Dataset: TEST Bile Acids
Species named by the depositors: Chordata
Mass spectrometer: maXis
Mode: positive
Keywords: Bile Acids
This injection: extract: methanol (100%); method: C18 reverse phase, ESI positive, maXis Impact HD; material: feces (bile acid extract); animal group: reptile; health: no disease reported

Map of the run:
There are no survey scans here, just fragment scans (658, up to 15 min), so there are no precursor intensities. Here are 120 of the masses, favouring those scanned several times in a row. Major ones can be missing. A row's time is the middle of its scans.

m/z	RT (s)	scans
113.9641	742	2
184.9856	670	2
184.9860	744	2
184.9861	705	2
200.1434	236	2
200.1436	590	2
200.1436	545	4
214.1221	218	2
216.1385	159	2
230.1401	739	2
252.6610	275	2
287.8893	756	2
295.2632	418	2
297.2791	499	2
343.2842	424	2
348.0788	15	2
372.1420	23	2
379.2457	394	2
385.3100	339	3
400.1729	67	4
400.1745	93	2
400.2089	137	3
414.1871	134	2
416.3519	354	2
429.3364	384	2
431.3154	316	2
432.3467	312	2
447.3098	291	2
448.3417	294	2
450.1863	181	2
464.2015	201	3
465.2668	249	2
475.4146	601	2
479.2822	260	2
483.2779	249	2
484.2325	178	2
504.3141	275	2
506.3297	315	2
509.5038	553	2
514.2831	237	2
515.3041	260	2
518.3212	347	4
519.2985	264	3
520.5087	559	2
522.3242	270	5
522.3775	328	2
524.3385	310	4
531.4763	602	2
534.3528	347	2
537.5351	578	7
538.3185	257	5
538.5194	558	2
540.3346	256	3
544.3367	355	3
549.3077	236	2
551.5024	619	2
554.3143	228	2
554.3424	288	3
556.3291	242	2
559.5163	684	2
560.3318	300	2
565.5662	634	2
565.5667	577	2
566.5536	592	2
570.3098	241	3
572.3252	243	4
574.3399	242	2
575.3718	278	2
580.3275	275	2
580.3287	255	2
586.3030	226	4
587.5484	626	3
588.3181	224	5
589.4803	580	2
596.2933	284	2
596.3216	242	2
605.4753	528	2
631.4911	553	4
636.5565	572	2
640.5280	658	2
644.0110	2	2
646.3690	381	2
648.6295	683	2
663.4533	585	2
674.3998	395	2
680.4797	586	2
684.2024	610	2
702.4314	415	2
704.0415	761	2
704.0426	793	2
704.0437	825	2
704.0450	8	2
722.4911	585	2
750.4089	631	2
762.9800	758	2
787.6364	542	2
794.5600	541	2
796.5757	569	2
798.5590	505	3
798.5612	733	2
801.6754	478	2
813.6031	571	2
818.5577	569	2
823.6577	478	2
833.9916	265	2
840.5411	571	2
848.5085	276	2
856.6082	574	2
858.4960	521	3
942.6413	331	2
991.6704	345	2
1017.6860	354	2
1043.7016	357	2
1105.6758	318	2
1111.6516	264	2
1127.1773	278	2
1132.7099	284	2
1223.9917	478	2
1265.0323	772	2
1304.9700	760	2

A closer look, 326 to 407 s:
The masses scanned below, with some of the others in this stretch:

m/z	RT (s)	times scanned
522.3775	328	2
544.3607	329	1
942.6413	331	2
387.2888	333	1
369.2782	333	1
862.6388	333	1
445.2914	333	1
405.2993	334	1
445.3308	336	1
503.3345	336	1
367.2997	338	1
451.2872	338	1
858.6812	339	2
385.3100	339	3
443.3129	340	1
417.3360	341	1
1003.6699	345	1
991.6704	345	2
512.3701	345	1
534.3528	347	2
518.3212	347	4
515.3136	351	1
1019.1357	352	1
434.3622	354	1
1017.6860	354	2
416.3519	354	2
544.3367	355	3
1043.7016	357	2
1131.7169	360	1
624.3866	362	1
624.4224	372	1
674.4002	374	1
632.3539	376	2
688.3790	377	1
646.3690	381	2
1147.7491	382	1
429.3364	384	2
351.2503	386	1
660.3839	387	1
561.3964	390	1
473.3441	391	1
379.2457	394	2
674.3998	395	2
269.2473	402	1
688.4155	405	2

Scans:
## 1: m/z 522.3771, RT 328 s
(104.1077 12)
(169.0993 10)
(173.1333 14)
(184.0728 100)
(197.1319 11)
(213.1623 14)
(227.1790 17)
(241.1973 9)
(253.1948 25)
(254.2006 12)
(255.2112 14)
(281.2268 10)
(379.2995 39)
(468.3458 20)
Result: Losses from the precursor: 3 H2O to 468.3458. Fragments with one fitting formula: 173.1333 C13H17+, 104.1077 C5H14NO+.

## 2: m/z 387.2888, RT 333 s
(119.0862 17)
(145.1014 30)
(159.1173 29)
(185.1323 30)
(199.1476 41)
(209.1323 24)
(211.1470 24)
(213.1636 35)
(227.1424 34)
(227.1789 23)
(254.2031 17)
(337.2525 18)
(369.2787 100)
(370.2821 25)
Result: Ion formula C25H39O3+; adduct and structure open. Class: Steroids and steroid derivatives.
Fragment ions:
  369.2787: C25H37O2+ loss of H2O
  337.2525: C24H33O+
  254.2031: C19H26+•
  227.1789: C17H23+ loss of C8H16O3
  227.1424: C16H19O+ loss of C9H20O2
  213.1636: C16H21+ loss of C9H18O3
  209.1323: C16H17+
  199.1476: C15H19+ loss of C10H20O3
  185.1323: C14H17+
  159.1173: C12H15+
  145.1014: C11H13+
  119.0862: C9H11+

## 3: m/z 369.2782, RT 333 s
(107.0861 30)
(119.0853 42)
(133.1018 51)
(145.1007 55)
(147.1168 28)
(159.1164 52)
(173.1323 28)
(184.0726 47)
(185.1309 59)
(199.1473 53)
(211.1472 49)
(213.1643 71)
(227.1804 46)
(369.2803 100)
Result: Fragments with one fitting formula: 173.1323 C13H17+, 159.1164 C12H15+, 147.1168 C11H15+, 145.1007 C11H13+, 133.1018 C10H13+, 119.0853 C9H11+, 107.0861 C8H11+.

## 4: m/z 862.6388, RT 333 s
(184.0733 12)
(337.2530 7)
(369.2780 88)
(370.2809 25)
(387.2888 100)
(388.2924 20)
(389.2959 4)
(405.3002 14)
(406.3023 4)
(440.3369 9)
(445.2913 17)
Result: Tentative composition C50H88NO10+. Another ion of the same compound would help confirm this.
Fragment ions:
  440.3369: C25H46NO5+
  405.3002: C25H41O4+
  387.2888: C25H39O3+
  369.2780: C25H37O2+
  337.2530: C24H33O+

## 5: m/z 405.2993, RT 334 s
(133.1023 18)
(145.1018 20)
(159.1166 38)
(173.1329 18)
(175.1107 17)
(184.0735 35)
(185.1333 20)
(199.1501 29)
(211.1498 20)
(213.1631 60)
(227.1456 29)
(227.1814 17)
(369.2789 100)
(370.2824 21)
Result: Precursor ion composition C25H41O4+; no structure assigned.
Fragment ions:
  369.2789: C25H37O2+ loss of 2 H2O
  213.1631: C16H21+ loss of C9H20O4
  185.1333: C14H17+
  173.1329: C13H17+
  159.1166: C12H15+
  145.1018: C11H13+
  133.1023: C10H13+

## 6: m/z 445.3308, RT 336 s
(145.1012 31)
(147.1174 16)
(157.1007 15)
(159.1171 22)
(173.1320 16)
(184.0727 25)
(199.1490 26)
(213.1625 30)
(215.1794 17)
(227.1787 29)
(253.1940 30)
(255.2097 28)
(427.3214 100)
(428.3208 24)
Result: Likely formula C28H48O6 ([M+H-2H2O]+, ion C28H45O4+).
Fragment ions:
  427.3214: C28H43O3+ loss of H2O
  227.1787: C17H23+
  215.1794: C16H23+
  199.1490: C15H19+
  173.1320: C13H17+
  159.1171: C12H15+
  157.1007: C12H13+
  147.1174: C11H15+
  145.1012: C11H13+

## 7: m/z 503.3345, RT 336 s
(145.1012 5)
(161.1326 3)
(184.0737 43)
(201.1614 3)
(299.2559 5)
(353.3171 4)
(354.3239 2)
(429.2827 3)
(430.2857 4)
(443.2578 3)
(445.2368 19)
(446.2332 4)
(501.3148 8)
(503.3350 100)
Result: Fragments with one fitting formula: 161.1326 C12H17+, 145.1012 C11H13+.

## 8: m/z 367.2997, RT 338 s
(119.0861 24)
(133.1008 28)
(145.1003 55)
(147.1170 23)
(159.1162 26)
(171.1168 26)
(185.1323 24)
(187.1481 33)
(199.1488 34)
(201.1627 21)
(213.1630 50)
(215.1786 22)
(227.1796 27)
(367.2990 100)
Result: Fragments with one fitting formula: 171.1168 C13H15+, 147.1170 C11H15+, 133.1008 C10H13+, 119.0861 C9H11+.

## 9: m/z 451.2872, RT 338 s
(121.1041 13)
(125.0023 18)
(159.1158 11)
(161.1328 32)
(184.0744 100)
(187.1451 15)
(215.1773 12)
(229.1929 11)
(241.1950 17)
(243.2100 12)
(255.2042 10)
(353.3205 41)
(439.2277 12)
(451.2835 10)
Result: Fragments with one fitting formula: 161.1328 C12H17+.

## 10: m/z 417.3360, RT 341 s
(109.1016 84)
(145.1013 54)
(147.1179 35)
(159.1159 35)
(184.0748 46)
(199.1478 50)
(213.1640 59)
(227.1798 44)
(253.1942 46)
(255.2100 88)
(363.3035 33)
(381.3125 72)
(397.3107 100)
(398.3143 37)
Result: The ion is best explained as C27H45O3+.
Fragment ions:
  363.3035: C27H39+ loss of 3 H2O
  255.2100: C19H27+ loss of C8H18O3
  227.1798: C17H23+ loss of C10H22O3
  213.1640: C16H21+
  199.1478: C15H19+
  147.1179: C11H15+
  145.1013: C11H13+
  109.1016: C8H13+

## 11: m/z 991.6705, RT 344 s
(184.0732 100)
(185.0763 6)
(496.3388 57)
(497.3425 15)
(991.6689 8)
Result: Ion formula C48H101N2O14P2+; adduct and structure open.

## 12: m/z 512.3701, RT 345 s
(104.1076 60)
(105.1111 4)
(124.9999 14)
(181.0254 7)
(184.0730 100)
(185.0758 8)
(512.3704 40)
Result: Ion formula C25H55NO7P+; adduct and structure open.
Fragment ions:
  512.3704: C25H55NO7P+ (precursor)
  181.0254: C5H10O5P+
  124.9999: C2H6O4P+
  104.1076: C5H14NO+

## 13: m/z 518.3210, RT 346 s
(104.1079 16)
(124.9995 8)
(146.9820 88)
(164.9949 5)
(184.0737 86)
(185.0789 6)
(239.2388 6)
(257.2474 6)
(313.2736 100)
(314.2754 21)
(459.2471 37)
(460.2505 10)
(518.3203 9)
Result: Likely the lipid LPC 16:0 (C24H50NO7P, [M+Na]+).
Fragment ions:
  518.3203: C24H50NNaO7P+ (precursor)
  459.2471: C21H41NaO7P+ loss of C3H9N
  313.2736: C19H37O3+
  257.2474: C16H33O2+
  146.9820: C2H5NaO4P+
  104.1079: C5H14NO+

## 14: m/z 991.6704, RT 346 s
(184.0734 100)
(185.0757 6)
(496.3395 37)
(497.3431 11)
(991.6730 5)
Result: Elutes with scan 13, and together they fit one molecule, C24H50NO7P, as [M+Na]+ there and [2M+H]+ here. The ion is then C48H101N2O14P2+.
Fragment ions:
  991.6730: C48H101N2O14P2+ (precursor)
  496.3395: C24H51NO7P+

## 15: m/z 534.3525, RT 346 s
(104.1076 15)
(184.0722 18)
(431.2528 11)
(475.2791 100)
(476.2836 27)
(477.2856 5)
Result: [M+Na]+ of C25H54NO7P; a weak lead is 1-O-(2-methoxyhexadecyl)-glycerol-3-phosphocholine, CCCCCCCCCCCCCCC(COCC(O)COP(=O)([O-])OCC[N+](C)(C)C)OC or something close to it.
Fragment ions:
  475.2791: C22H45NaO7P+ loss of C3H9N
  431.2528: C20H41NaO6P+ loss of C5H13NO
  104.1076: C5H14NO+

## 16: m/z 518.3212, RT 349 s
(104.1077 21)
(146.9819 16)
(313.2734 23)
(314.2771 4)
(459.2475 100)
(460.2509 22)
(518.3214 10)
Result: Lipid LPC 16:0 (C24H50NO7P, [M+Na]+); chains and positions are not fixed.
Fragment ions:
  518.3214: C24H50NNaO7P+ (precursor)
  459.2475: C21H41NaO7P+ loss of C3H9N
  313.2734: C19H37O3+
  146.9819: C2H5NaO4P+
  104.1077: C5H14NO+

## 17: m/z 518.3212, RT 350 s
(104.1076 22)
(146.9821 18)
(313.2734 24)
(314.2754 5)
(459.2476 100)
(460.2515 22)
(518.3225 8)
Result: Lipid LPC 16:0 (C24H50NO7P, [M+Na]+); chains and positions are not fixed.
Fragment ions:
  518.3225: C24H50NNaO7P+ (precursor)
  459.2476: C21H41NaO7P+ loss of C3H9N
  313.2734: C19H37O3+
  146.9821: C2H5NaO4P+
  104.1076: C5H14NO+

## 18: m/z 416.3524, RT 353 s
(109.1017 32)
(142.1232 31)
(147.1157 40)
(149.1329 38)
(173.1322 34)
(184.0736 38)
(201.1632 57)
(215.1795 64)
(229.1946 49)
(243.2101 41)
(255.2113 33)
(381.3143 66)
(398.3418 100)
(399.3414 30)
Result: Formula C27H45NO2 ([M+H]+), rings plus double bonds: 6. No structure assigned.
Fragment ions:
  398.3418: C27H44NO+ loss of H2O
  381.3143: C27H41O+ loss of H2O + NH3
  255.2113: C19H27+ loss of C8H19NO2
  243.2101: C18H27+ loss of C9H19NO2
  229.1946: C17H25+ loss of C10H21NO2
  215.1795: C16H23+
  201.1632: C15H21+
  173.1322: C13H17+
  149.1329: C11H17+
  142.1232: C8H16NO+
  109.1017: C8H13+

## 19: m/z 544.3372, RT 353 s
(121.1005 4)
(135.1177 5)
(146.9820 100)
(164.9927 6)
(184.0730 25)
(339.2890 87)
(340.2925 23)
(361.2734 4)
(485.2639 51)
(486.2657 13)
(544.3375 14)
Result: Likely formula C26H52NO7P ([M+Na]+, ion C26H52NNaO7P+). Class: Glycerophospholipids.
Fragment ions:
  544.3375: C26H52NNaO7P+ (precursor)
  485.2639: C23H43NaO7P+ loss of C3H9N
  361.2734: C23H37O3+
  339.2890: C21H39O3+
  164.9927: C2H7NaO5P+
  146.9820: C2H5NaO4P+
  135.1177: C10H15+
  121.1005: C9H13+

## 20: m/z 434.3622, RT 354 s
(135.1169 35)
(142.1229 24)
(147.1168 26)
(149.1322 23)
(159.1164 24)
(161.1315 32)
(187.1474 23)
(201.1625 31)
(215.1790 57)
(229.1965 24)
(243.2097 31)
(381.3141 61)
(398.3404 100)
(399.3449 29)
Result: Likely formula C27H47NO3 ([M+H]+, ion C27H48NO3+).
Chance of each structure for C27H47NO3 [M+H]+:
  CC(CCCC(C)C1CCC2C3C(O)CC4CC(O)CCC4(C)C3CCC12C)C(N)=O (in silico) 0.13
  something else 0.87
Fragment ions:
  381.3141: C27H41O+ loss of 2 H2O + NH3
  215.1790: C16H23+
  187.1474: C14H19+
  159.1164: C12H15+
  149.1322: C11H17+
  147.1168: C11H15+
  142.1229: C8H16NO+
  135.1169: C10H15+

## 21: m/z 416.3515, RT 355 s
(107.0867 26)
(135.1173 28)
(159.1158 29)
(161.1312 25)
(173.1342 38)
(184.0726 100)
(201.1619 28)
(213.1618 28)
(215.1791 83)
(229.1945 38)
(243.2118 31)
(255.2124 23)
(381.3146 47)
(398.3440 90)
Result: Comes out with scan 20, and together they fit one molecule, C27H47NO3, as [M+H]+ there and [M+H-H2O]+ here. From this scan alone: Losses from the precursor: H2O + NH3 to 381.3146. Fragments with one fitting formula: 135.1173 C10H15+.

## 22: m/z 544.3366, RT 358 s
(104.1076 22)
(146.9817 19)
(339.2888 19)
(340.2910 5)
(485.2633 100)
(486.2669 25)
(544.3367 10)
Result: Likely formula C26H52NO7P ([M+Na]+, ion C26H52NNaO7P+).
Fragment ions:
  544.3367: C26H52NNaO7P+ (precursor)
  485.2633: C23H43NaO7P+ loss of C3H9N
  339.2888: C21H39O3+
  146.9817: C2H5NaO4P+
  104.1076: C5H14NO+

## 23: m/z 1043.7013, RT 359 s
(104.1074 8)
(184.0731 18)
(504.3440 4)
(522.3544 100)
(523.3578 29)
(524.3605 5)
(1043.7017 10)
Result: Appears at about the same time as scan 19, and the two masses fit one molecule, C26H52NO7P, as [M+Na]+ there and [2M+H]+ here. The ion is then C52H105N2O14P2+.

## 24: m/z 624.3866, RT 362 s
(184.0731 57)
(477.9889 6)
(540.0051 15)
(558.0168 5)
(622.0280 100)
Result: Tentative composition C30H59NO10P+. Some main peaks are unassigned, so the spectrum may be mixed.

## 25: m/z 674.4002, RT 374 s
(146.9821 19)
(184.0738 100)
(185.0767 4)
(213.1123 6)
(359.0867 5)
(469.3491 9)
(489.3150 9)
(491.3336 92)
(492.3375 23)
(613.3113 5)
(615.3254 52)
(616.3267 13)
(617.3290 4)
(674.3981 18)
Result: Ion formula C32H62NNaO10P+; adduct and structure open.
Fragment ions:
  674.3981: C32H62NNaO10P+ (precursor)
  615.3254: C29H53NaO10P+ loss of C3H9N
  491.3336: C27H48NaO6+ loss of C5H14NO4P
  489.3150: C29H46O4P+
  469.3491: C25H50NaO6+
  213.1123: C11H17O4+
  146.9821: C2H5NaO4P+

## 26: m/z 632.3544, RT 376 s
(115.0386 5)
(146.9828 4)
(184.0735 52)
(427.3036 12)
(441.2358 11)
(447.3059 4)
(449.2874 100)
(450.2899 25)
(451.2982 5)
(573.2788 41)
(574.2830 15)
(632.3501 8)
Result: [M+Na]+ of C29H56NO10P. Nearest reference: PC 21:1;O2; the fit is partial.
Fragment ions:
  632.3501: C29H56NNaO10P+ (precursor)
  573.2788: C26H47NaO10P+ loss of C3H9N
  449.2874: C24H42NaO6+ loss of C5H14NO4P
  146.9828: C2H5NaO4P+
  115.0386: C5H7O3+

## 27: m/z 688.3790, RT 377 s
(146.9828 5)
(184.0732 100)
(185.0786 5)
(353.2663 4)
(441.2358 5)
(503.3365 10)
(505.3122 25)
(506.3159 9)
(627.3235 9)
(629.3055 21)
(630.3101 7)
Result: Tentative composition C32H60NNaO11P+.
Fragment ions:
  629.3055: C29H51NaO11P+ loss of C3H9N
  353.2663: C19H38NaO4+
  146.9828: C2H5NaO4P+

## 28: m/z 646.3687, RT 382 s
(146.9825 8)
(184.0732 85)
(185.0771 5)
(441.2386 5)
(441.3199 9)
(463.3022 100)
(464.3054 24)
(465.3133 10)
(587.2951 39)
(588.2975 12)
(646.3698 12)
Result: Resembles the [M+Na]+ spectrum of PC 21:1;O2 (m/z 632.3534); the precursor differs by +CH2. That gives C30H58NO10P ([M+Na]+). The scaffold is a hypothesis.
Fragment ions:
  646.3698: C30H58NNaO10P+ (precursor)
  587.2951: C27H49NaO10P+ loss of C3H9N
  463.3022: C25H44NaO6+ loss of C5H14NO4P
  441.2386: C21H39NaO6P+
  146.9825: C2H5NaO4P+

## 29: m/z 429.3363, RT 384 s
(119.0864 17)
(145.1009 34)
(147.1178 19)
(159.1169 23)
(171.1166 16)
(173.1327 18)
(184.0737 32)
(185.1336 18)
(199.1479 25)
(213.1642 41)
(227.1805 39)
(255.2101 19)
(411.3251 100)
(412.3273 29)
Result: Ranked ion formulas (unconfirmed): C28H45O3+ 0.96. If C28H45O3+: assigned ions: 411.3251 C28H43O2+, 255.2101 C19H27+, 227.1805 C17H23+, 213.1642 C16H21+, 199.1479 C15H19+, 185.1336 C14H17+, 173.1327 C13H17+, 171.1166 C13H15+, 159.1169 C12H15+, 147.1178 C11H15+, 145.1009 C11H13+, 119.0864 C9H11+.

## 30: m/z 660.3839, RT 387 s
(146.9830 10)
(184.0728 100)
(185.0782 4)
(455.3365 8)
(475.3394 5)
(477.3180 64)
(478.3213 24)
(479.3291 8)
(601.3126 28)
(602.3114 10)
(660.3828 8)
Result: Tentative composition C31H60NNaO10P+.
Fragment ions:
  660.3828: C31H60NNaO10P+ (precursor)
  601.3126: C28H51NaO10P+ loss of C3H9N
  479.3291: C28H48O4P+
  477.3180: C26H46NaO6+ loss of C5H14NO4P
  475.3394: C27H48NaO5+ loss of C4H12NO5P

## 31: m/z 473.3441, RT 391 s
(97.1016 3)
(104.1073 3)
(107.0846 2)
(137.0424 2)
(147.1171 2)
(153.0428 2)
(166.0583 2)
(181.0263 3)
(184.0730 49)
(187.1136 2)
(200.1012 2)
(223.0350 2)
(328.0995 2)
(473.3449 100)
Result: Fragments with one fitting formula: 104.1073 C5H14NO+, 97.1016 C7H13+.

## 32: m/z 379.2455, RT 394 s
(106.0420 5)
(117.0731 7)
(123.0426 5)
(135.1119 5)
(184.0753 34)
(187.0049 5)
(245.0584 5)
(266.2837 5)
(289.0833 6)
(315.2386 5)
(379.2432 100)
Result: Unassigned.

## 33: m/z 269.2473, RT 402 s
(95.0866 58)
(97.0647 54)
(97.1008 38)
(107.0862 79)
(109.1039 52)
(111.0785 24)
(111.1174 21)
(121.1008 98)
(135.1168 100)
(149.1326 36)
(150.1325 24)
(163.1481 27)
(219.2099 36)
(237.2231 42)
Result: Ranked ion formulas (unconfirmed): C17H33O2+ 0.48. Fragments with one fitting formula: 111.1174 C8H15+, 97.1008 C7H13+, 97.0647 C6H9O+.

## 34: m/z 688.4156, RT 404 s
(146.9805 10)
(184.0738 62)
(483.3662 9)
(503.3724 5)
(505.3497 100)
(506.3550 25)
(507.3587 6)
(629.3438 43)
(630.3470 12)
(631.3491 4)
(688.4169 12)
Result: Lipid PC 25:1;O2 (C33H64NO10P, [M+Na]+); chains and positions are not fixed.
Fragment ions:
  688.4169: C33H64NNaO10P+ (precursor)
  629.3438: C30H55NaO10P+ loss of C3H9N
  505.3497: C28H50NaO6+ loss of C5H14NO4P
  483.3662: C26H52NaO6+
  146.9805: C3HNO6+•

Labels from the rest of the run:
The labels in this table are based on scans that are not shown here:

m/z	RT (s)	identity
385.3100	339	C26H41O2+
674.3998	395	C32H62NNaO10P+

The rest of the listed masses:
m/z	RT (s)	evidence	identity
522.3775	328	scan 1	unassigned
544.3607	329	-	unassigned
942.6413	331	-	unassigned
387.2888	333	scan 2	C25H39O3+
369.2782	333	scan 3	unassigned
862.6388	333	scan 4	tentatively C50H88NO10+
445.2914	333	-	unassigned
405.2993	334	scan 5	C25H41O4+
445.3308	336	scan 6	probably C28H48O6 [M+H-2H2O]+
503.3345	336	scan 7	unassigned
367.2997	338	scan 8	unassigned
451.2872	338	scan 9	unassigned
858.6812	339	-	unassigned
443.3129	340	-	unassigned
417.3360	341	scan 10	C27H45O3+
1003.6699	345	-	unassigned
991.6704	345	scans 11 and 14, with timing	probably [2M+H]+ of the molecule that gives 518.3212 (likely LPC 16:0)
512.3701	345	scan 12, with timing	probably [M+H]+ of the molecule that gives 534.3528 (C25H54NO7P)
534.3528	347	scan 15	tentatively 1-O-(2-methoxyhexadecyl)-glycerol-3-phosphocholine or an isomer, C25H54NO7P [M+Na]+
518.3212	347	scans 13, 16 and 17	likely LPC 16:0, C24H50NO7P [M+Na]+
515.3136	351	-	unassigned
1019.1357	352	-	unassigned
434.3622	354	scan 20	probably C27H47NO3 [M+H]+
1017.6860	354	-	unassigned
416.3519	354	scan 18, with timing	probably [M+H-H2O]+ of the molecule that gives 434.3622 (C27H47NO3)
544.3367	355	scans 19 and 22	probably C26H52NO7P [M+Na]+
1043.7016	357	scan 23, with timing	probably [2M+H]+ of the molecule that gives 544.3367 (C26H52NO7P)
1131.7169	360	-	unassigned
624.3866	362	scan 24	tentatively C30H59NO10P+ (the spectrum may be mixed)
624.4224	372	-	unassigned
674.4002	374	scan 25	C32H62NNaO10P+
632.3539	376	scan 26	tentatively PC 21:1;O2 or an isomer, C29H56NO10P [M+Na]+
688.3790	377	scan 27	tentatively C32H60NNaO11P+
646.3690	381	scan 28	probably C30H58NO10P [M+Na]+
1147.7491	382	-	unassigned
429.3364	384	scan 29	unassigned
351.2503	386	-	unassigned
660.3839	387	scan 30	tentatively C31H60NNaO10P+
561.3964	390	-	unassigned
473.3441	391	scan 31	unassigned
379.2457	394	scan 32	unassigned
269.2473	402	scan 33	unassigned
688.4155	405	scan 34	PC 25:1;O2, C33H64NO10P [M+Na]+

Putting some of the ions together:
- At 347 s, 2 masses probably come from one molecule, tentatively 1-O-(2-methoxyhexadecyl)-glycerol-3-phosphocholine or an isomer (C25H54NO7P): 534.3528 [M+Na]+ and 512.3701 [M+H]+.
- At 347 s, 2 masses probably come from one molecule, likely LPC 16:0 (C24H50NO7P): 518.3212 [M+Na]+ and 991.6704 [2M+H]+.
- At 354 s, 2 masses probably come from one molecule, C27H47NO3: 434.3622 [M+H]+ and 416.3519 [M+H-H2O]+.
- At 355 s, 2 masses probably come from one molecule, C26H52NO7P: 544.3367 [M+Na]+ and 1043.7016 [2M+H]+.